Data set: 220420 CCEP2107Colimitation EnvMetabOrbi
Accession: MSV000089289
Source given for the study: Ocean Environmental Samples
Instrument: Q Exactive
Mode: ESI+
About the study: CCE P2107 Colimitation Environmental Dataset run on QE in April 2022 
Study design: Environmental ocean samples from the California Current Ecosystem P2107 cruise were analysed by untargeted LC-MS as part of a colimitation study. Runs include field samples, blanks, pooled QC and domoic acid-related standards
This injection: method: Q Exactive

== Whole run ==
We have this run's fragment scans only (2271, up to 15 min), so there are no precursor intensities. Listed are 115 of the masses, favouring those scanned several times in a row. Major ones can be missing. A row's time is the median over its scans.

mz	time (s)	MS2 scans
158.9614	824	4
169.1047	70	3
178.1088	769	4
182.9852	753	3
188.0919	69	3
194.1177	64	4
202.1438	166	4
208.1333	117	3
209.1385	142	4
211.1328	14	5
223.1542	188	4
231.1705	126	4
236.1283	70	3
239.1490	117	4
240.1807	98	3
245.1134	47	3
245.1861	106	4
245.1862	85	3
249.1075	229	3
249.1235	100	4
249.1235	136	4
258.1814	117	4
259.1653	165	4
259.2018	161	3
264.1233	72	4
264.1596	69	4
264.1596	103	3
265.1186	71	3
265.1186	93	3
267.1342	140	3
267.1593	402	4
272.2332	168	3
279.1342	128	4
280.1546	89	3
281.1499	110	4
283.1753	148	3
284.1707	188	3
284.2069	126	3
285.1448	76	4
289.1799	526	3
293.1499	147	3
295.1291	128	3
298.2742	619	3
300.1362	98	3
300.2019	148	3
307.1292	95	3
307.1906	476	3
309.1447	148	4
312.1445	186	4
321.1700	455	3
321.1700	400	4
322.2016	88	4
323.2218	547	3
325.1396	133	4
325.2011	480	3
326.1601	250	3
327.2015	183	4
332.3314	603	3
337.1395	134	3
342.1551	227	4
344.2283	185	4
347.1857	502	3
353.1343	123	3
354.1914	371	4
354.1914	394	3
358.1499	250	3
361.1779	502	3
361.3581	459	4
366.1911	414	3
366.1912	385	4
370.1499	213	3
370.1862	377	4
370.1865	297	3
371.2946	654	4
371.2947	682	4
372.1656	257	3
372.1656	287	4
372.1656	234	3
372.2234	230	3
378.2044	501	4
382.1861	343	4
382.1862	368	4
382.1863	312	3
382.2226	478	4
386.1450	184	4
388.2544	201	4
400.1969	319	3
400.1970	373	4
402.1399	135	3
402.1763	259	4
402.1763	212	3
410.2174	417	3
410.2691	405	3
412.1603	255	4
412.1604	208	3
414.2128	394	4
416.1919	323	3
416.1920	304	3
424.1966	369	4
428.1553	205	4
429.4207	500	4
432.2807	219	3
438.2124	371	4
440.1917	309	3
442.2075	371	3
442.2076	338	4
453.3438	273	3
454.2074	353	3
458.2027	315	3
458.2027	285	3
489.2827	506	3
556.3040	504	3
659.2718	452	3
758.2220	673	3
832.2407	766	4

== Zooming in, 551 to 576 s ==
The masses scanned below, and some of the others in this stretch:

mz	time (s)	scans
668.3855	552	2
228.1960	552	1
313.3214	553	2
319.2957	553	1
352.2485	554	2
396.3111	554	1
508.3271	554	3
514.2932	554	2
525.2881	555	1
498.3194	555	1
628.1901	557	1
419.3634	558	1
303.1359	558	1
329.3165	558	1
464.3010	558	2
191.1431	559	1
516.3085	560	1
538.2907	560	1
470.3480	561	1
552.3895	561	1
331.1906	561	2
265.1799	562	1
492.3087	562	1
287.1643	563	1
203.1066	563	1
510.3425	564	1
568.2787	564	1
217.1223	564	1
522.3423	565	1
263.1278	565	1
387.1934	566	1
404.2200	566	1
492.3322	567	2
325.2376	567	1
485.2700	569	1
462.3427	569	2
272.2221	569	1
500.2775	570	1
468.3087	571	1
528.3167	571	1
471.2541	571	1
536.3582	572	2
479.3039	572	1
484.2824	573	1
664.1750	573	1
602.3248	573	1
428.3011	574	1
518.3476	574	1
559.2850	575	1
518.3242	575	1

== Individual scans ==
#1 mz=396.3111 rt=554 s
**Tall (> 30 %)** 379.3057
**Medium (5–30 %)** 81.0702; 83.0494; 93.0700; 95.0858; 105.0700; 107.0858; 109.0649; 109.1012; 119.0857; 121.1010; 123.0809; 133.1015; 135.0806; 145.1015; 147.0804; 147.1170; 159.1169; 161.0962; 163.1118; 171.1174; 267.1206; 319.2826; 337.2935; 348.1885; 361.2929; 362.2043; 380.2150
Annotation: The ion is C23H42NO4+. This scan alone may not settle the call.

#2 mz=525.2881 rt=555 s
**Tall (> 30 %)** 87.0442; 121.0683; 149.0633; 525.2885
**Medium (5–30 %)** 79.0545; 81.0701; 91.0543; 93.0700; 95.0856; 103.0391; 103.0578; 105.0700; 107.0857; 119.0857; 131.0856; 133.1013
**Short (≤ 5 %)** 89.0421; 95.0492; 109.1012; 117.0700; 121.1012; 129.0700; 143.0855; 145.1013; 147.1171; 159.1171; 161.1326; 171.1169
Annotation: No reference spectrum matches. Candidate ion formulas, none certain: C28H45O7S+ 0.79. Top candidate: [M+H]+ of C28H44O7S. Under C28H45O7S+: fragment formulas: 149.0633 C6H13O2S+, 121.0683 C5H13OS+, 105.0700 C8H9+, 103.0578 C5H11S+, 91.0543 C7H7+, 87.0442 C4H7O2+.

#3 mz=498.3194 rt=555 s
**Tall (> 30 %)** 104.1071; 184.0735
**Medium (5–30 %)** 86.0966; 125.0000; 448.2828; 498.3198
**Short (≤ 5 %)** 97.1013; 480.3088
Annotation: Assigned ions: 184.0735 C5H15NO4P+, 104.1071 C5H14NO+, 86.0966 C5H12N+. A weak lead: LPC 15:0;O, C23H48NO8P, [M+H]+. (p = 0.88)

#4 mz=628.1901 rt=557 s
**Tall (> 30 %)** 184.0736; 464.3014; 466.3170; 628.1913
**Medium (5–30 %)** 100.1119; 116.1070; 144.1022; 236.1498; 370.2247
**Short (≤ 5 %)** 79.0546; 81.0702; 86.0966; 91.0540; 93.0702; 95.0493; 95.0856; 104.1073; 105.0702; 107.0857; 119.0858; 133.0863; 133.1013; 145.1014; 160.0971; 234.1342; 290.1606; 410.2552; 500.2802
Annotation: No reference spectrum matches. No formula scored well. Fragments with one fitting formula: 144.1022 C7H14NO2+, 116.1070 C6H14NO+, 100.1119 C6H14N+.

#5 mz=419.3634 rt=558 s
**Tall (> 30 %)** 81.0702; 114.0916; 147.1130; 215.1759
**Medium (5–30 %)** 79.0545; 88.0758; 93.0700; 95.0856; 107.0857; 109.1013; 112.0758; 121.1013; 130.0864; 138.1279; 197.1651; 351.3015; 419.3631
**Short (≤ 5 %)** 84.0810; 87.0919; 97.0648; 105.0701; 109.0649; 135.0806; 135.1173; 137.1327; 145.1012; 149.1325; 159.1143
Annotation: Assigned product ions: 215.1759 C11H23N2O2+, 147.1130 C6H15N2O2+. Likely formula C26H46N2O2 ([M+H]+, ion C26H47N2O2+). (p = 0.85)

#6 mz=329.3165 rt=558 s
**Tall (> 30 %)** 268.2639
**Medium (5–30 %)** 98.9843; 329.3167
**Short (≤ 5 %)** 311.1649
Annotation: Tentatively N,N-dimethyl-3-(tetradecanoylamino)propan-1-amine oxide, CCCCCCCCCCCCCC(=O)NCCC[N+](C)(C)[O-] or a related isomer (C19H40N2O2, [M+H]+). (p = 0.69) Likely class: Fatty Acyls.

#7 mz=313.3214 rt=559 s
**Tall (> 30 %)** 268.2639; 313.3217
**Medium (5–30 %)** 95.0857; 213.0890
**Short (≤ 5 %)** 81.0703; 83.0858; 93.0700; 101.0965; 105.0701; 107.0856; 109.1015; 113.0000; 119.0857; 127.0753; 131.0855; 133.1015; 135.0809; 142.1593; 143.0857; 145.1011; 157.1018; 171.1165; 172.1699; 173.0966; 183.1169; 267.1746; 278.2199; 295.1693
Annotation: Tentatively N-[3-(dimethylamino)propyl]tetradecanamide, CCCCCCCCCCCCCC(=O)NCCCN(C)C or a related isomer (C19H40N2O, [M+H]+). (p = 0.60)

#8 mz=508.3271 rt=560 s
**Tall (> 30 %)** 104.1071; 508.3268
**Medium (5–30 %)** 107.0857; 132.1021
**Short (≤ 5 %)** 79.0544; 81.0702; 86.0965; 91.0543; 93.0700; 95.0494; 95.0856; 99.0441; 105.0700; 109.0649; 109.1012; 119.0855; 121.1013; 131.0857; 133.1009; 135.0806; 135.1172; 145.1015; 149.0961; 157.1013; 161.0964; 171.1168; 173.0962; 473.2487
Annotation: Tentative composition C28H46NO7+. This scan alone may not settle the call. (p = 0.89)

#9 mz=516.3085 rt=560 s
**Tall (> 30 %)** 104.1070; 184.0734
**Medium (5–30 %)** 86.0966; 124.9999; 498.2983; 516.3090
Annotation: Fragments: 184.0734 C5H15NO4P+, 104.1070 C5H14NO+. LPC 18:4, C26H46NO7P, [M+H]+; lysophosphatidylcholine by its class-specific fragments. The chain is known only by its carbons and double bonds.

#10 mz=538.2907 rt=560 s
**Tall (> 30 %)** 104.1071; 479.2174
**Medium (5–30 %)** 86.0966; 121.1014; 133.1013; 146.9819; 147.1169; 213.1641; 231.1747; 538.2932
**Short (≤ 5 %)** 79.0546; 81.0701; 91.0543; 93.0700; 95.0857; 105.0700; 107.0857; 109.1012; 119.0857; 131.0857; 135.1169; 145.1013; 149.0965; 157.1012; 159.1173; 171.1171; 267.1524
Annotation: Elutes with scan 9, and together they fit one molecule, C26H46NO7P, as [M+H]+ there and [M+Na]+ here. Fragment formulas: 479.2174 C23H37NaO7P+, 146.9819 C2H5NaO4P+, 104.1071 C5H14NO+. A weak lead: LPC 18:4, C26H46NO7P, [M+Na]+. (p = 0.57)

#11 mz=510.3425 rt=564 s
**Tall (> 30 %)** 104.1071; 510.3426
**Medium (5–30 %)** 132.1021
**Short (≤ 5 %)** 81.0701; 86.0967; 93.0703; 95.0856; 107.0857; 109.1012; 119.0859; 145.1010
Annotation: Assigned product ions: 132.1021 C6H14NO2+, 104.1071 C5H14NO+. Likely LDGCC 18:4, CCC=CCC=CCC=CCC=CCCCCC(=O)OCC(O)COC(OCC[N+](C)(C)C)C(=O)[O-] or a close isomer (C28H47NO7, [M+H]+). (p = 0.75)

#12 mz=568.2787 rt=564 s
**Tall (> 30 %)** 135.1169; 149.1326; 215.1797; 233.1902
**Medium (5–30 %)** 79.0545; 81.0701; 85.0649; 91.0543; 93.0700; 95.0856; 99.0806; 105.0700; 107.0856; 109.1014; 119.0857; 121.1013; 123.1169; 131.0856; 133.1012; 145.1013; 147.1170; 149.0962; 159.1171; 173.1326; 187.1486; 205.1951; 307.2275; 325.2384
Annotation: Peaks explained: 233.1902 C16H25O+, 215.1797 C16H23+, 149.1326 C11H17+, 135.1169 C10H15+. A weak lead: SQMG 16:3, C25H42O11S, [M+NH4]+. (p = 0.73)

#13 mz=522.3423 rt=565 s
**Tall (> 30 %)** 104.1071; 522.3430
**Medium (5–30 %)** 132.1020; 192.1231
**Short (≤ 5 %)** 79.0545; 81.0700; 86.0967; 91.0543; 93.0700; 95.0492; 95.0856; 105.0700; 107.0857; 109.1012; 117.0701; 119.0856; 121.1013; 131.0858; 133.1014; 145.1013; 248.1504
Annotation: Tentative composition C29H48NO7+. (p = 0.75)

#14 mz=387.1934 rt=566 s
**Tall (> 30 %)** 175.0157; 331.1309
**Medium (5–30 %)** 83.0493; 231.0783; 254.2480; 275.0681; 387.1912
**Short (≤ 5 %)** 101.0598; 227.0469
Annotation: Likely formula C21H26N2O5 ([M+H]+, ion C21H27N2O5+).

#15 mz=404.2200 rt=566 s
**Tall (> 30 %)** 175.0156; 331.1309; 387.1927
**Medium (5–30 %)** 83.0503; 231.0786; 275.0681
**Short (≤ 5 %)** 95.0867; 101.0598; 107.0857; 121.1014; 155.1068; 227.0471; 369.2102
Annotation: Appears at about the same time as scan 14, and the two masses fit one molecule, C21H26N2O5, as [M+H]+ there and [M+NH4]+ here. Without that clue: Likely metal adduct ion. (p = 0.57)

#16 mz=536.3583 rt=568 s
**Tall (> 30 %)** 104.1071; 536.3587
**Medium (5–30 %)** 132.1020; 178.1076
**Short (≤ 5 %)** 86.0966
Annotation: Tentative composition C30H50NO7+. This scan alone may not settle the call. (p = 0.87)

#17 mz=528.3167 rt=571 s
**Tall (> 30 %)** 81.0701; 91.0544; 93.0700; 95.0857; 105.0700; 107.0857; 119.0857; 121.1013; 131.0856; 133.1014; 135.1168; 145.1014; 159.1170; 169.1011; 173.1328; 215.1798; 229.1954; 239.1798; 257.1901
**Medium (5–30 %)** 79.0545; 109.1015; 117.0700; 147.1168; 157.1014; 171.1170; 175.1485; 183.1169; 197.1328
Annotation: Assigned ions: 215.1798 C16H23+, 131.0856 C10H11+, 119.0857 C9H11+, 105.0700 C8H9+. Tentative composition C27H46NO9+. (p = 0.60)

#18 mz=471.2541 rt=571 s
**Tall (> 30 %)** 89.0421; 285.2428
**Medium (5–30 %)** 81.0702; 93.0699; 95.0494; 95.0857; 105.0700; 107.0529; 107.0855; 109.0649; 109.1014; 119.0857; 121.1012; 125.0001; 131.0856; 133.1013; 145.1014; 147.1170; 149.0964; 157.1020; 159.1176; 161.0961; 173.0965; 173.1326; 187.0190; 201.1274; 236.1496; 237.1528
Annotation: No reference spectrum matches. No formula scored well. Fragments with one fitting formula: 119.0857 C9H11+, 109.1014 C8H13+, 105.0700 C8H9+, 95.0857 C7H11+, 81.0702 C6H9+.

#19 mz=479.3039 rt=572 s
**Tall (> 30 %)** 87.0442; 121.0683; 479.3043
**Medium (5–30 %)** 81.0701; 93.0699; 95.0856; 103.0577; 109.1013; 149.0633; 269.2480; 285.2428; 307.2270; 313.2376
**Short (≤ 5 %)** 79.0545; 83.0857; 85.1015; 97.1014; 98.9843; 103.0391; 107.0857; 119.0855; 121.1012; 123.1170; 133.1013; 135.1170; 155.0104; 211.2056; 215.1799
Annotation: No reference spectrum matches. Candidate ion formulas, none certain: C24H47O7S+ 0.82. Top candidate: [M+H]+ of C24H46O7S. Under C24H47O7S+: assigned product ions: 121.0683 C5H13OS+, 87.0442 C4H7O2+.

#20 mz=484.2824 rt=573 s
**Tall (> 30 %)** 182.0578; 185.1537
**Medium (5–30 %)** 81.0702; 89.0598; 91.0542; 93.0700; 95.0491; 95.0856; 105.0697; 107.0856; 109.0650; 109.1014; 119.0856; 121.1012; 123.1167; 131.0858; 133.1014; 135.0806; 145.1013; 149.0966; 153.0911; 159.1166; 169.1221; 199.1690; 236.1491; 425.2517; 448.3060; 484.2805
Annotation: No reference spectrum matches. Candidate ion formulas, none certain: C25H43NO6P+ 0.72. Top candidate: [M+H]+ of C25H42NO6P. Fragments with one fitting formula: 119.0856 C9H11+, 107.0856 C8H11+, 95.0856 C7H11+, 93.0700 C7H9+, 81.0702 C6H9+.

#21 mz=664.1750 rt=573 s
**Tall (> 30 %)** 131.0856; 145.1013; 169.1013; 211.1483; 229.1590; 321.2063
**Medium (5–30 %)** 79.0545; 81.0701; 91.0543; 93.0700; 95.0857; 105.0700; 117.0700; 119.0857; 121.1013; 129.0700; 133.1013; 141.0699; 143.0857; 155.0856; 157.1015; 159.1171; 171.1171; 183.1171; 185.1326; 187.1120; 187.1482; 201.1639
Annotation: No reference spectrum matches. No formula scored well. Fragments with one fitting formula: 169.1013 C13H13+, 145.1013 C11H13+, 133.1013 C10H13+, 131.0856 C10H11+, 117.0700 C9H9+.

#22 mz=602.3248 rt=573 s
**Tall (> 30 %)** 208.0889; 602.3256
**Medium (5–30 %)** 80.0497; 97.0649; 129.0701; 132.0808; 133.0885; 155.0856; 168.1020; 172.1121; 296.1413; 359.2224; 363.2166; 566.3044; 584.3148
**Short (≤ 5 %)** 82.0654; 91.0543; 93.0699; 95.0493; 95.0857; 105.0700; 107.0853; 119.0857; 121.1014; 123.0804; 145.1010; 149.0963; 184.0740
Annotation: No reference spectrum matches. Candidate ion formulas, none certain: C33H49NO7P+ 0.86. Under C33H49NO7P+: fragments: 584.3148 C33H47NO6P+, 97.0649 C6H9O+. Neutral losses: H2O to 584.3148.

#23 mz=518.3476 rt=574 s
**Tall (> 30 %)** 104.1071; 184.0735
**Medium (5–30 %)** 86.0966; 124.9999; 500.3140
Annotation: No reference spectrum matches. Candidate ion formulas, none certain: C30H48NO6+ 0.72. Under C30H48NO6+: assigned ions: 104.1071 C5H14NO+, 86.0966 C5H12N+.

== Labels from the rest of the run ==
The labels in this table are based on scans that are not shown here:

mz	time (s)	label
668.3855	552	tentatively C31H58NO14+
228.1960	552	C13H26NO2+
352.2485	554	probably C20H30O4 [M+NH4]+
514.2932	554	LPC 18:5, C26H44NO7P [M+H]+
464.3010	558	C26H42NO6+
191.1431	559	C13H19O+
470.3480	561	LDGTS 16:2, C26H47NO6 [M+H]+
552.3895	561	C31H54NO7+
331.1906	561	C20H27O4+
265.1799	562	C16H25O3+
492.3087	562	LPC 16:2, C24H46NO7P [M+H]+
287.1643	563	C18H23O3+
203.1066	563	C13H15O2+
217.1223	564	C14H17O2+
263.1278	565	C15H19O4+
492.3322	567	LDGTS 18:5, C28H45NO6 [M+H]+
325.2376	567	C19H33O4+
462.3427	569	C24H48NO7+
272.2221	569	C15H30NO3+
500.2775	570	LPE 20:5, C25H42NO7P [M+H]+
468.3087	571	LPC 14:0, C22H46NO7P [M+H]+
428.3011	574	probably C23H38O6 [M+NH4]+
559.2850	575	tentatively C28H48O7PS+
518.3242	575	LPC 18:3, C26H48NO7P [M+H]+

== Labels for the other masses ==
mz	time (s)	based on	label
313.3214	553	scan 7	tentatively N-[3-(dimethylamino)propyl]tetradecanamide or an isomer, C19H40N2O [M+H]+, usually a lab contaminant
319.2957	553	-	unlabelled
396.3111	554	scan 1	probably C23H42NO4+
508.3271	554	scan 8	tentatively C28H46NO7+
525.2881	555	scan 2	unlabelled
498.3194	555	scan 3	tentatively LPC 15:0;O, C23H48NO8P [M+H]+
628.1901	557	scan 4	unlabelled
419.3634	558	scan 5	probably C26H46N2O2 [M+H]+
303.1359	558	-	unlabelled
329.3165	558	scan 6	tentatively N,N-dimethyl-3-(tetradecanoylamino)propan-1-amine oxide or an isomer, C19H40N2O2 [M+H]+, usually a lab contaminant
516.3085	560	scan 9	LPC 18:4, C26H46NO7P [M+H]+
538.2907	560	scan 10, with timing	probably [M+Na]+ of the molecule that gives 516.3085 (LPC 18:4)
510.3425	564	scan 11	likely LDGCC 18:4 or an isomer, C28H47NO7 [M+H]+
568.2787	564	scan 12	tentatively SQMG 16:3, C25H42O11S [M+NH4]+
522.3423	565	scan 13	tentatively C29H48NO7+
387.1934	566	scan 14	probably C21H26N2O5 [M+H]+
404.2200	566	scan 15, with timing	probably [M+NH4]+ of the molecule that gives 387.1934 (C21H26N2O5)
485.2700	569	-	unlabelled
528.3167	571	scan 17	tentatively C27H46NO9+
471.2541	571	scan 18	unlabelled
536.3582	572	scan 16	tentatively C30H50NO7+
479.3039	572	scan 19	unlabelled
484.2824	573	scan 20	unlabelled
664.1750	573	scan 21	unlabelled
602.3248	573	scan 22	unlabelled
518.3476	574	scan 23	unlabelled

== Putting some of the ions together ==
- At 560 s, 2 masses probably come from one molecule, LPC 18:4 (C26H46NO7P): 516.3085 [M+H]+ and 538.2907 [M+Na]+.
- At 566 s, 2 masses probably come from one molecule, C21H26N2O5: 387.1934 [M+H]+ and 404.2200 [M+NH4]+.